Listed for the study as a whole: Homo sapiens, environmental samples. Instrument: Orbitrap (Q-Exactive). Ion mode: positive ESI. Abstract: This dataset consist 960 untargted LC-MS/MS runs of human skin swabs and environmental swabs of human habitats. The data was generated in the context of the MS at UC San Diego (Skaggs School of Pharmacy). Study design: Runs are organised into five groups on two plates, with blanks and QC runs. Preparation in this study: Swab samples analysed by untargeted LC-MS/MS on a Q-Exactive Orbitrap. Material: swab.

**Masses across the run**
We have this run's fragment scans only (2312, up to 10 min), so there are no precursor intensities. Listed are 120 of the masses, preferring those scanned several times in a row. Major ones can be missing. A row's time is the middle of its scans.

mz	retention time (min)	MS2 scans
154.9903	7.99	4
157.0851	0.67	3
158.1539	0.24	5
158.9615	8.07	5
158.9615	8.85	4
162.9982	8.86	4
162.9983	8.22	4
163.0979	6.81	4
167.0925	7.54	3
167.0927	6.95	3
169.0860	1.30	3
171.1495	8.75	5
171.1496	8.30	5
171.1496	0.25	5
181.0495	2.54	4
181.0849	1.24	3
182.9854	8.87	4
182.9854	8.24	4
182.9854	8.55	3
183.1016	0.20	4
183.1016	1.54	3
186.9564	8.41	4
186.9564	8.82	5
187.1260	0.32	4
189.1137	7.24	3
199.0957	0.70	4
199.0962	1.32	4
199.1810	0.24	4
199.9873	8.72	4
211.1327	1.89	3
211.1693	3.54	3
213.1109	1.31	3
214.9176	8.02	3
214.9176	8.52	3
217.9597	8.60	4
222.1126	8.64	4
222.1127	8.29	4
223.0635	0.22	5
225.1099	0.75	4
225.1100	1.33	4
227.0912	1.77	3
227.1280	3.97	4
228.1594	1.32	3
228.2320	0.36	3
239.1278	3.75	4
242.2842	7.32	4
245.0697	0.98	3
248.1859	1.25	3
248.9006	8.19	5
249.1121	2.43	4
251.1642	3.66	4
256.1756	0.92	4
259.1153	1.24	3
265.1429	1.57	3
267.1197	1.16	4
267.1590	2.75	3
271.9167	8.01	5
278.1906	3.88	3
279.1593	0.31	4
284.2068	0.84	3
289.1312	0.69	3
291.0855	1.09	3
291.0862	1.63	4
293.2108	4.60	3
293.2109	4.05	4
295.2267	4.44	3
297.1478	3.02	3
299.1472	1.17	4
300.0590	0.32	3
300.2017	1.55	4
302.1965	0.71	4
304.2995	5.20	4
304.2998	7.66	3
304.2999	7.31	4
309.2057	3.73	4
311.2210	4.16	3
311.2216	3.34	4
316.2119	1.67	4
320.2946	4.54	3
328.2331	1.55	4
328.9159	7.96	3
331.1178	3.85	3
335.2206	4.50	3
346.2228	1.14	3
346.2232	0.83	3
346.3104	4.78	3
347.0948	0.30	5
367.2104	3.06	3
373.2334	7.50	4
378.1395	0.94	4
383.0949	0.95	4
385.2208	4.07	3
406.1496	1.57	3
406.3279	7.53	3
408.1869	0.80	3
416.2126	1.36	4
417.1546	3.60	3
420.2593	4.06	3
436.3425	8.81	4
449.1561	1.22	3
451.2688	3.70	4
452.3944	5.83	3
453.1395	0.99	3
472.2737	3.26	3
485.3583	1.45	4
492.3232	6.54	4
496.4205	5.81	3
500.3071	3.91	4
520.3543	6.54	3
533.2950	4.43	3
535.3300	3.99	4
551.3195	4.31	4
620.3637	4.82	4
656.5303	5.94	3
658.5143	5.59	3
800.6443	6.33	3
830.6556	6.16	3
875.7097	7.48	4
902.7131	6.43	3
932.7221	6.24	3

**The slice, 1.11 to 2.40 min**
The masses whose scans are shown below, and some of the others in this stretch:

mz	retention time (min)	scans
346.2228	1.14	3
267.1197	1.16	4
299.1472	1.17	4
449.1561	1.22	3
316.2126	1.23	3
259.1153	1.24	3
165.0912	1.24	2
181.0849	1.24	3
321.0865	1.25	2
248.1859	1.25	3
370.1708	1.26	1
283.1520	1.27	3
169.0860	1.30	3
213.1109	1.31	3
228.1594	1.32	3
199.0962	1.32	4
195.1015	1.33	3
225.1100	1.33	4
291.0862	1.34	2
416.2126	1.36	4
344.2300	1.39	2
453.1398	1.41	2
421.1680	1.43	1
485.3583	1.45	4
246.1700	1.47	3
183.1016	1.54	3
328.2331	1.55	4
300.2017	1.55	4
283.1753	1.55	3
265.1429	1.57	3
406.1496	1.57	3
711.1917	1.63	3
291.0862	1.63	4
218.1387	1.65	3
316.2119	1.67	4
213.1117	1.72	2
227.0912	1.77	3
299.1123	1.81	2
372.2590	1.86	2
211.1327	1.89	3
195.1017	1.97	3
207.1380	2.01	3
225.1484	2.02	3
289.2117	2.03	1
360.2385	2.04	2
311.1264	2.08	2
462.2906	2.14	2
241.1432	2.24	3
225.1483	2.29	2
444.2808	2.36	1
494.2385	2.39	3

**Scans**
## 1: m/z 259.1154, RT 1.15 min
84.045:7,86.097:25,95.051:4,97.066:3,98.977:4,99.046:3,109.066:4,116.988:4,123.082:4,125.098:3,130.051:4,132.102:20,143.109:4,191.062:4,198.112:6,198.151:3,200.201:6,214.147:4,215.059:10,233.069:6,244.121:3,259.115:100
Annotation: By mass alone: 86.097 C5H12N+, 84.045 C4H6NO+. Possible markers: 86.097 (leucine or isoleucine immonium), 84.045 (glutamate or glutamine fragment).

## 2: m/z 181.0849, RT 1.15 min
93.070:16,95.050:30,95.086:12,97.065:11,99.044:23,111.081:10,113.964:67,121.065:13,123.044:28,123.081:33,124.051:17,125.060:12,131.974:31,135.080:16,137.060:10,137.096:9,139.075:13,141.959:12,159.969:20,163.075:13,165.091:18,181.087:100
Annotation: Ion formula probably C10H13O3+. A better scan would help confirm this.
Peak formulas, by exact mass:
- 93.070 C7H9+ (C3H4O3 lost)
- 95.050 C6H7O+ (C4H6O2 lost)
- 95.086 C7H11+ (C3H2O3 lost)
- 97.065 C6H9O+ (C4H4O2 lost)
- 99.044 C5H7O2+ (C5H6O lost)
- 111.081 C7H11O+ (C3H2O2 lost)
- 121.065 C8H9O+ (C2H4O2 lost)
- 123.044 C7H7O2+ (C3H6O lost)
- 123.081 C8H11O+ (C2H2O2 lost)
- 125.060 C7H9O2+ (C3H4O lost)
- 135.080 C9H11O+ (CH2O2 lost)
- 137.060 C8H9O2+ (C2H4O lost)
- 137.096 C9H13O+ (CO2 lost)
- 139.075 C8H11O2+ (C2H2O lost)
- 163.075 C10H11O2+ (H2O lost)
- 181.087 C10H13O3+ (precursor)

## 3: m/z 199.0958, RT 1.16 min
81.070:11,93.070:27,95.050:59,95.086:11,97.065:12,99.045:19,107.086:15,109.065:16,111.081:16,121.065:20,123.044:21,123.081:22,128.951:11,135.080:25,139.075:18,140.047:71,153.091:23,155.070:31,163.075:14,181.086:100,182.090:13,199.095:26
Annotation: Likely formula C10H14O4 ([M+H]+, ion C10H15O4+).
Peak formulas, by exact mass:
- 81.070 C6H9+ (C4H6O4 lost)
- 93.070 C7H9+ (C3H6O4 lost)
- 95.050 C6H7O+ (C4H8O3 lost)
- 95.086 C7H11+ (C3H4O4 lost)
- 97.065 C6H9O+ (C4H6O3 lost)
- 99.045 C5H7O2+ (C5H8O2 lost)
- 107.086 C8H11+ (C2H4O4 lost)
- 109.065 C7H9O+ (C3H6O3 lost)
- 111.081 C7H11O+ (C3H4O3 lost)
- 121.065 C8H9O+ (C2H6O3 lost)
- 123.044 C7H7O2+ (C3H8O2 lost)
- 123.081 C8H11O+ (C2H4O3 lost)
- 135.080 C9H11O+ (CH2O2 + H2O lost)
- 139.075 C8H11O2+ (C2H4O2 lost)
- 140.047 C7H8O3+•
- 153.091 C9H13O2+ (CH2O2 lost)
- 155.070 C8H11O3+ (C2H4O lost)
- 163.075 C10H11O2+ (2 H2O lost)
- 181.086 C10H13O3+ (H2O lost)
- 199.095 C10H15O4+ (precursor)

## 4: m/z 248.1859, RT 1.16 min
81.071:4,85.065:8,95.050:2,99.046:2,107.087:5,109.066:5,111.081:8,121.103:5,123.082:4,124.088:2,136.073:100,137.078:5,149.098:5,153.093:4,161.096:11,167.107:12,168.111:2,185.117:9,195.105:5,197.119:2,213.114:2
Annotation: Ion formula probably C12H26NO4+.
Peak formulas, by exact mass:
- 85.065 C5H9O+ (C7H17NO3 lost)
- 111.081 C7H11O+
- 167.107 C10H15O2+
- 185.117 C10H17O3+

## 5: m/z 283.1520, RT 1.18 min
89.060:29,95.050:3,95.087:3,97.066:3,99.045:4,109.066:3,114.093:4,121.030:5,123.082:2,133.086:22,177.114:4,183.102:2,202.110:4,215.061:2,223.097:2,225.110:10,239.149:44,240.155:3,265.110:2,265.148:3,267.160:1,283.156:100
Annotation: By mass alone: 89.060 C4H9O2+. Possible markers: 89.060 (polyethylene glycol unit).

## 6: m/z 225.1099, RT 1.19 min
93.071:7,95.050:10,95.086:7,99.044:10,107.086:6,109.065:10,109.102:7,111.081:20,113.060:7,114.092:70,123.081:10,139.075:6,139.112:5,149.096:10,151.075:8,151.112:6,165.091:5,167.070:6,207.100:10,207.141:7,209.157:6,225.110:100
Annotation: Ion formula probably C10H18NaO4+.
Peak formulas, by exact mass:
- 95.050 C6H7O+
- 95.086 C7H11+ (C3H7NaO4 lost)
- 99.044 C5H7O2+ (C5H11NaO2 lost)
- 107.086 C8H11+
- 109.065 C7H9O+
- 109.102 C8H13+ (C2H5NaO4 lost)
- 111.081 C7H11O+ (C3H7NaO3 lost)
- 113.060 C6H9O2+ (C4H9NaO2 lost)
- 123.081 C8H11O+
- 139.075 C8H11O2+
- 139.112 C9H15O+ (CH3NaO3 lost)
- 149.096 C10H13O+
- 151.075 C9H11O2+
- 151.112 C10H15O+
- 165.091 C10H13O2+
- 207.100 C10H16NaO3+ (H2O lost)
- 225.110 C10H18NaO4+ (precursor)
Chance of each structure for C10H18O4 [M+Na]+:
- Sebacic acid, O=C(O)CCCCCCCCC(=O)O: 12%
- none of these: 88%

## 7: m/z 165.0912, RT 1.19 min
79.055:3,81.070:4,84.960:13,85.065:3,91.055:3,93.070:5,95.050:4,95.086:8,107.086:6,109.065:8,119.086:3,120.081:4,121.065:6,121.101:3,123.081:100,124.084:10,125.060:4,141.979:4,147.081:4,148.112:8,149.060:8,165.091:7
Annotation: Likely formula C10H12O2 ([M+H]+, ion C10H13O2+).
Peak formulas, by exact mass:
- 93.070 C7H9+ (C3H4O2 lost)
- 95.086 C7H11+ (C3H2O2 lost)
- 107.086 C8H11+ (C2H2O2 lost)
- 109.065 C7H9O+ (C3H4O lost)
- 121.065 C8H9O+ (C2H4O lost)
- 123.081 C8H11O+ (C2H2O lost)
- 149.060 C9H9O2+ (CH4 lost)
- 165.091 C10H13O2+ (precursor)

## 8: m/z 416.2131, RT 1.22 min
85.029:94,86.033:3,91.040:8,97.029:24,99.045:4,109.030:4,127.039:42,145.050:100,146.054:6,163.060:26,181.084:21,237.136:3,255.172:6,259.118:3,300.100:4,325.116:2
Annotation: [M+NH4]+ of C16H30O11; a weak lead is CCCCOC1OC(CO)C(OC2OC(CO)C(O)C(O)C2O)C(O)C1O or something close to it.
Peak formulas, by exact mass:
- 85.029 C4H5O2+
- 97.029 C5H5O2+
- 127.039 C6H7O3+
- 145.050 C6H9O4+
- 163.060 C6H11O5+
Chance of each structure for C16H30O11 [M+NH4]+:
- CCCCOC1OC(CO)C(OC2OC(CO)C(O)C(O)C2O)C(O)C1O: 34%
- none of these: 66%

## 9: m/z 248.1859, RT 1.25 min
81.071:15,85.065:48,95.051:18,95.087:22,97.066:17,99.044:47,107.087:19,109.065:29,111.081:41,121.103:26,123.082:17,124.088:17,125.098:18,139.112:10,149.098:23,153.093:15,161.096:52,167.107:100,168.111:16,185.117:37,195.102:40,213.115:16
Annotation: Likely formula C12H22O4 ([M+NH4]+, ion C12H26NO4+).
Peak formulas, by exact mass:
- 81.071 C6H9+
- 85.065 C5H9O+ (C7H17NO3 lost)
- 99.044 C5H7O2+
- 109.065 C7H9O+
- 111.081 C7H11O+
- 139.112 C9H15O+
- 167.107 C10H15O2+
- 185.117 C10H17O3+

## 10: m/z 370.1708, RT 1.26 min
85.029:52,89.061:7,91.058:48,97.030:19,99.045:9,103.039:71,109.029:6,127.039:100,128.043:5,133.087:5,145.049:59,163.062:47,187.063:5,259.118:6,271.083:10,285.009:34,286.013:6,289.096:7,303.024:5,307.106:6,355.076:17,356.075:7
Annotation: Composition C14H28NO10+; not identified further. Class: Saccharolipids.
Peak formulas, by exact mass:
- 85.029 C4H5O2+
- 103.039 C4H7O3+
- 109.029 C6H5O2+
- 127.039 C6H7O3+
- 145.049 C6H9O4+
- 163.062 C9H9NO2+•
- 259.118 C12H19O6+
- 271.083 C12H15O7+

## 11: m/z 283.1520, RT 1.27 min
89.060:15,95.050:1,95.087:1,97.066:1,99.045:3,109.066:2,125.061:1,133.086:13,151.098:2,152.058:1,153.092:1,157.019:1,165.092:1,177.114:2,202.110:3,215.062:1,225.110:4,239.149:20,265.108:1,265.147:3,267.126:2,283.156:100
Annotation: By mass alone: 89.060 C4H9O2+. Possible markers: 89.060 (polyethylene glycol unit).

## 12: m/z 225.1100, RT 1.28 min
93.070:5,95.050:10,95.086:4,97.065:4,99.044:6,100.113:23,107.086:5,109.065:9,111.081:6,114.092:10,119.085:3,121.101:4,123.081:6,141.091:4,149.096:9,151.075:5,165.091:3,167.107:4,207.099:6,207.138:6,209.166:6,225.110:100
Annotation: Ion formula probably C10H18NaO4+.
Peak formulas, by exact mass:
- 93.070 C7H9+
- 95.050 C6H7O+
- 95.086 C7H11+ (C3H7NaO4 lost)
- 97.065 C6H9O+ (C4H9NaO3 lost)
- 99.044 C5H7O2+ (C5H11NaO2 lost)
- 107.086 C8H11+
- 109.065 C7H9O+
- 111.081 C7H11O+ (C3H7NaO3 lost)
- 119.085 C9H11+
- 121.101 C9H13+
- 123.081 C8H11O+
- 141.091 C8H13O2+ (C2H5NaO2 lost)
- 149.096 C10H13O+
- 151.075 C9H11O2+
- 165.091 C10H13O2+
- 167.107 C10H15O2+
- 207.099 C10H16NaO3+ (H2O lost)
- 225.110 C10H18NaO4+ (precursor)

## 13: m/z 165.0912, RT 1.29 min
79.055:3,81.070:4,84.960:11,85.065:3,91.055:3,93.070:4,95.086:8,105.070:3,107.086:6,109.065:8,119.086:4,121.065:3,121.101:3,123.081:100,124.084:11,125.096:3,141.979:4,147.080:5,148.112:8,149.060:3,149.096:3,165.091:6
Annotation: Likely formula C10H12O2 ([M+H]+, ion C10H13O2+).
Peak formulas, by exact mass:
- 95.086 C7H11+ (C3H2O2 lost)
- 107.086 C8H11+ (C2H2O2 lost)
- 109.065 C7H9O+ (C3H4O lost)
- 119.086 C9H11+ (CH2O2 lost)
- 123.081 C8H11O+ (C2H2O lost)
- 147.080 C10H11O+ (H2O lost)
- 165.091 C10H13O2+ (precursor)

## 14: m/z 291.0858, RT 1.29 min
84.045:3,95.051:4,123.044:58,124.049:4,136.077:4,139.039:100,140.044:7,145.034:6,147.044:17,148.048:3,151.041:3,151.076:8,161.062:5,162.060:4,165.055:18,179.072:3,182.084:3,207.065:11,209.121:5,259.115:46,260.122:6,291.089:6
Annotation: Tentatively epicatechin, Oc1cc(O)c2c(c1)OC(c1ccc(O)c(O)c1)C(O)C2 (C15H14O6, [M+H]+). A better scan would help confirm this.
Peak formulas, by exact mass:
- 123.044 C7H7O2+ (C8H8O4 lost)
- 139.039 C7H7O3+ (C8H8O3 lost)
- 147.044 C9H7O2+ (C6H8O4 lost)
- 151.076 C9H11O2+ (C6H4O4 lost)
- 165.055 C9H9O3+ (C6H6O3 lost)
- 207.065 C11H11O4+ (C4H4O2 lost)
- 291.089 C15H15O6+ (precursor)
Chance of each structure for C15H14O6 [M+H]+:
- epicatechin, Oc1cc(O)c2c(c1)OC(c1ccc(O)c(O)c1)C(O)C2: 57%
- Oc1cc(O)c(CC2OC2c2ccc(O)c(O)c2)c(O)c1: 3%
- 2-(2,3-dihydroxyphenyl)-3,4-dihydro-2H-chromene-3,5,7-triol, Oc1cc(O)c2c(c1)OC(c1cccc(O)c1O)C(O)C2: 3%
- none of these: 37%

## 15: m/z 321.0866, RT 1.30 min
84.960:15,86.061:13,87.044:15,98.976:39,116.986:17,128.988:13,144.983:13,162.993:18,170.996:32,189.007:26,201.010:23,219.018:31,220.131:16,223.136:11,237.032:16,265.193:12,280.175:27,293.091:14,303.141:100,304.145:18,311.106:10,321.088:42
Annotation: By mass alone: 87.044 C4H7O2+.

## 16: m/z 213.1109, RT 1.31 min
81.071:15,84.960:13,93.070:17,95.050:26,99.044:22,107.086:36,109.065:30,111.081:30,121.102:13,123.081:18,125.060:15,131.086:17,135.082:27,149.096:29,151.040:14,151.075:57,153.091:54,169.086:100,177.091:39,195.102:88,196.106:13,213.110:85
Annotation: Neutral losses: H2O to 195.102, 2 H2O to 177.091, C2H4O2 to 153.091, CH2O2 + H2O to 149.096. By mass alone: 125.060 C7H9O2+, 123.081 C8H11O+, 121.102 C9H13+, 111.081 C7H11O+, 109.065 C7H9O+, 107.086 C8H11+, 99.044 C5H7O2+, 95.050 C6H7O+, 93.070 C7H9+, 81.071 C6H9+.

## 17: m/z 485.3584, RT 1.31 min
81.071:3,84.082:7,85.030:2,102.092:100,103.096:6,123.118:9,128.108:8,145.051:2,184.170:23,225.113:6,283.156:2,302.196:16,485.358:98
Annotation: Likely CC1(C)CC(OC(=O)CCC(=O)OC2CC(C)(C)N(CCO)C(C)(C)C2)CC(C)(C)N1CCO (C26H48N2O6, [M+H]+). Class: Piperidines.
Peak formulas, by exact mass:
- 102.092 C5H12NO+
- 184.170 C11H22NO+ (*C1CC(C)(C)N(CCO)C(C)(C)C1)
- 225.113 C12H17O4+
- 302.196 C15H28NO5+ (*OC(=O)CCC(=O)OC1CC(C)(C)N(CCO)C(C)(C)C1)
- 485.358 C26H49N2O6+ (precursor)
Chance of each structure for C26H48N2O6 [M+H]+:
- CC1(C)CC(OC(=O)CCC(=O)OC2CC(C)(C)N(CCO)C(C)(C)C2)CC(C)(C)N1CCO: 72%
- CCON1C(C)(C)CC(OC(=O)CCC(=O)OC2CC(C)(C)N(OCC)C(C)(C)C2)CC1(C)C: 4%
- none of these: 24%

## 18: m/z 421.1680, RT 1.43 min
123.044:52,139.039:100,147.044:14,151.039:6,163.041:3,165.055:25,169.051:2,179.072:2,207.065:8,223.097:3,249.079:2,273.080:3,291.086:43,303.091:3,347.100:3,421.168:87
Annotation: This mass peaks at the same time as that of scan 8, and the two masses fit one molecule, C16H30O11, as [M+NH4]+ there and [M+Na]+ here. [M+Na]+ of C16H30O11; a weak lead is CCCCOC1OC(CO)C(OC2OC(CO)C(O)C(O)C2O)C(O)C1O or something close to it. Another ion of the same compound would help confirm this.
Peak formulas, by exact mass:
- 123.044 C7H7O2+
- 139.039 C7H7O3+
- 147.044 C9H7O2+
- 151.039 C8H7O3+
- 165.055 C9H9O3+
- 207.065 C11H11O4+
- 421.168 C16H30NaO11+ (precursor)

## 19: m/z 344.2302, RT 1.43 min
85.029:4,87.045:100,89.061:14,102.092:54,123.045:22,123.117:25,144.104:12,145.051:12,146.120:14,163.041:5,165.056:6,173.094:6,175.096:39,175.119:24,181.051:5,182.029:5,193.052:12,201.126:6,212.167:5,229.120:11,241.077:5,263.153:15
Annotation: By mass alone: 123.117 C9H15+, 123.045 C7H7O2+, 102.092 C5H12NO+, 87.045 C4H7O2+.

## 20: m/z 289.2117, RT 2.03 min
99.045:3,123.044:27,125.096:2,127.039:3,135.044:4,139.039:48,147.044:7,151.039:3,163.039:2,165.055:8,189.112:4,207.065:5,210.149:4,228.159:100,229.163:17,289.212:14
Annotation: Ion formula probably C14H29N2O4+.
Peak formulas, by exact mass:
- 123.044 C7H7O2+
- 135.044 C8H7O2+
- 139.039 C7H7O3+
- 147.044 C9H7O2+
- 210.149 C12H20NO2+
- 228.159 C12H22NO3+ (C2H7NO lost)
- 289.212 C14H29N2O4+ (precursor)
Chance of each structure for C14H28N2O4 [M+H]+:
- C[N+](C)([O-])CCCNC(=O)CCCCCCCC(=O)O (in silico): 16%
- none of these: 84%

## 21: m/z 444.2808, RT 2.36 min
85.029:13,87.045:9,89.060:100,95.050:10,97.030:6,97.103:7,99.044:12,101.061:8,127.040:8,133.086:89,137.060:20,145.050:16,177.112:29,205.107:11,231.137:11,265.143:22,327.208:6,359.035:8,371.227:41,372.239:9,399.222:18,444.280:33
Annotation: Likely formula C19H38O10 ([M+NH4]+, ion C19H42NO10+). A better scan would help confirm this.
Peak formulas, by exact mass:
- 85.029 C4H5O2+
- 89.060 C4H9O2+
- 95.050 C6H7O+
- 99.044 C5H7O2+
- 137.060 C8H9O2+
- 145.050 C6H9O4+
- 177.112 C8H17O4+
- 205.107 C9H17O5+
- 231.137 C15H19O2+
- 371.227 C16H35O9+ (C3H7NO lost)
- 372.239 C19H34NO6+
- 399.222 C17H35O10+ (C2H7N lost)
- 444.280 C19H42NO10+ (precursor)

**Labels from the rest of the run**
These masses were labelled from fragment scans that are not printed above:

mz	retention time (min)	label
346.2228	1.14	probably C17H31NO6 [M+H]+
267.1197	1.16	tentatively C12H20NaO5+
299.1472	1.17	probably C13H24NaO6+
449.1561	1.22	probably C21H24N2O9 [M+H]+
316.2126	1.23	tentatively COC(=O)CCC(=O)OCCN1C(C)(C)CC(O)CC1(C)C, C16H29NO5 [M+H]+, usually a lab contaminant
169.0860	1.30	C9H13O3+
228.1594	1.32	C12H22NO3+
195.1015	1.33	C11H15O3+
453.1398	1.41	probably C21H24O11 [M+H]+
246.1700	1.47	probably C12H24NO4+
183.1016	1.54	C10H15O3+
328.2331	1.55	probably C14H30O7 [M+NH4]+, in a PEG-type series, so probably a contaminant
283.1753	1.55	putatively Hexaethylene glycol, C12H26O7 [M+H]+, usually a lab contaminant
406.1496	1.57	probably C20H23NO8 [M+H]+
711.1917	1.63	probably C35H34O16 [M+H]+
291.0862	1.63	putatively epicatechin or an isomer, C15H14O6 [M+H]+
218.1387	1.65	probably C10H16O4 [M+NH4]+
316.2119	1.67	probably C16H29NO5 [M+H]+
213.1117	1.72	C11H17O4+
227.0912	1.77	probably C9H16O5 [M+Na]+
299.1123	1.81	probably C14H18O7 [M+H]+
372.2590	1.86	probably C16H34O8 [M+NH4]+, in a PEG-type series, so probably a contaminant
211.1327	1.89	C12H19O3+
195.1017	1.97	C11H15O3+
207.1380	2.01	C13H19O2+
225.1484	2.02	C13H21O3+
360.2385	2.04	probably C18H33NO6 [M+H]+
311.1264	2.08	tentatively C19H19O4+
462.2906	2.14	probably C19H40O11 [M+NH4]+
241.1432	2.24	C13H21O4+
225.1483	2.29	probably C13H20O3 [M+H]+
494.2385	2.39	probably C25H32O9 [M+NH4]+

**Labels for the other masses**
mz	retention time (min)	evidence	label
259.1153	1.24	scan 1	not assigned
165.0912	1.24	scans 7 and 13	probably C10H12O2 [M+H]+
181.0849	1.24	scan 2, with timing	probably [M+H-H2O]+ of the molecule that gives 199.0962 (C10H14O4)
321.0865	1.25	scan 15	not assigned
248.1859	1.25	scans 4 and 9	probably C12H22O4 [M+NH4]+
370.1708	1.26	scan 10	C14H28NO10+
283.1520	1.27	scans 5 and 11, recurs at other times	not assigned (perhaps background, or a peak's tail)
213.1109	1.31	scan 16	not assigned
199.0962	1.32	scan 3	probably C10H14O4 [M+H]+
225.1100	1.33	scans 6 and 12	tentatively C10H18NaO4+
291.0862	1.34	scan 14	tentatively epicatechin, C15H14O6 [M+H]+
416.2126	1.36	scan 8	tentatively CCCCOC1OC(CO)C(OC2OC(CO)C(O)C(O)C2O)C(O)C1O or an isomer, C16H30O11 [M+NH4]+
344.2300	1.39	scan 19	not assigned
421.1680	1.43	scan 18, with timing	probably [M+Na]+ of the molecule that gives 416.2126 (tentatively CCCCOC1OC(CO)C(OC2OC(CO)C(O)C(O)C2O)C(O)C1O or an isomer)
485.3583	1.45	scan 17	likely CC1(C)CC(OC(=O)CCC(=O)OC2CC(C)(C)N(CCO)C(C)(C)C2)CC(C)(C)N1CCO, C26H48N2O6 [M+H]+, usually a lab contaminant
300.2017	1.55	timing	probably [M+NH4]+ of the molecule that gives 283.1753 (putatively Hexaethylene glycol), usually a lab contaminant
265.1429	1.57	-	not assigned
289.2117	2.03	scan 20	tentatively C14H29N2O4+
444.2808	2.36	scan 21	probably C19H38O10 [M+NH4]+, in a PEG-type series, so probably a contaminant

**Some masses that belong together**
- At 1.32 min, 2 masses probably come from one molecule, C10H14O4: 199.0962 [M+H]+ and 181.0849 [M+H-H2O]+.
- At 1.36 min, 2 masses probably come from one molecule, tentatively CCCCOC1OC(CO)C(OC2OC(CO)C(O)C(O)C2O)C(O)C1O or an isomer (C16H30O11): 416.2126 [M+NH4]+ and 421.1680 [M+Na]+.
- At 1.55 min, 2 masses probably come from one molecule, putatively Hexaethylene glycol (C12H26O7), usually a lab contaminant: 283.1753 [M+H]+ and 300.2017 [M+NH4]+.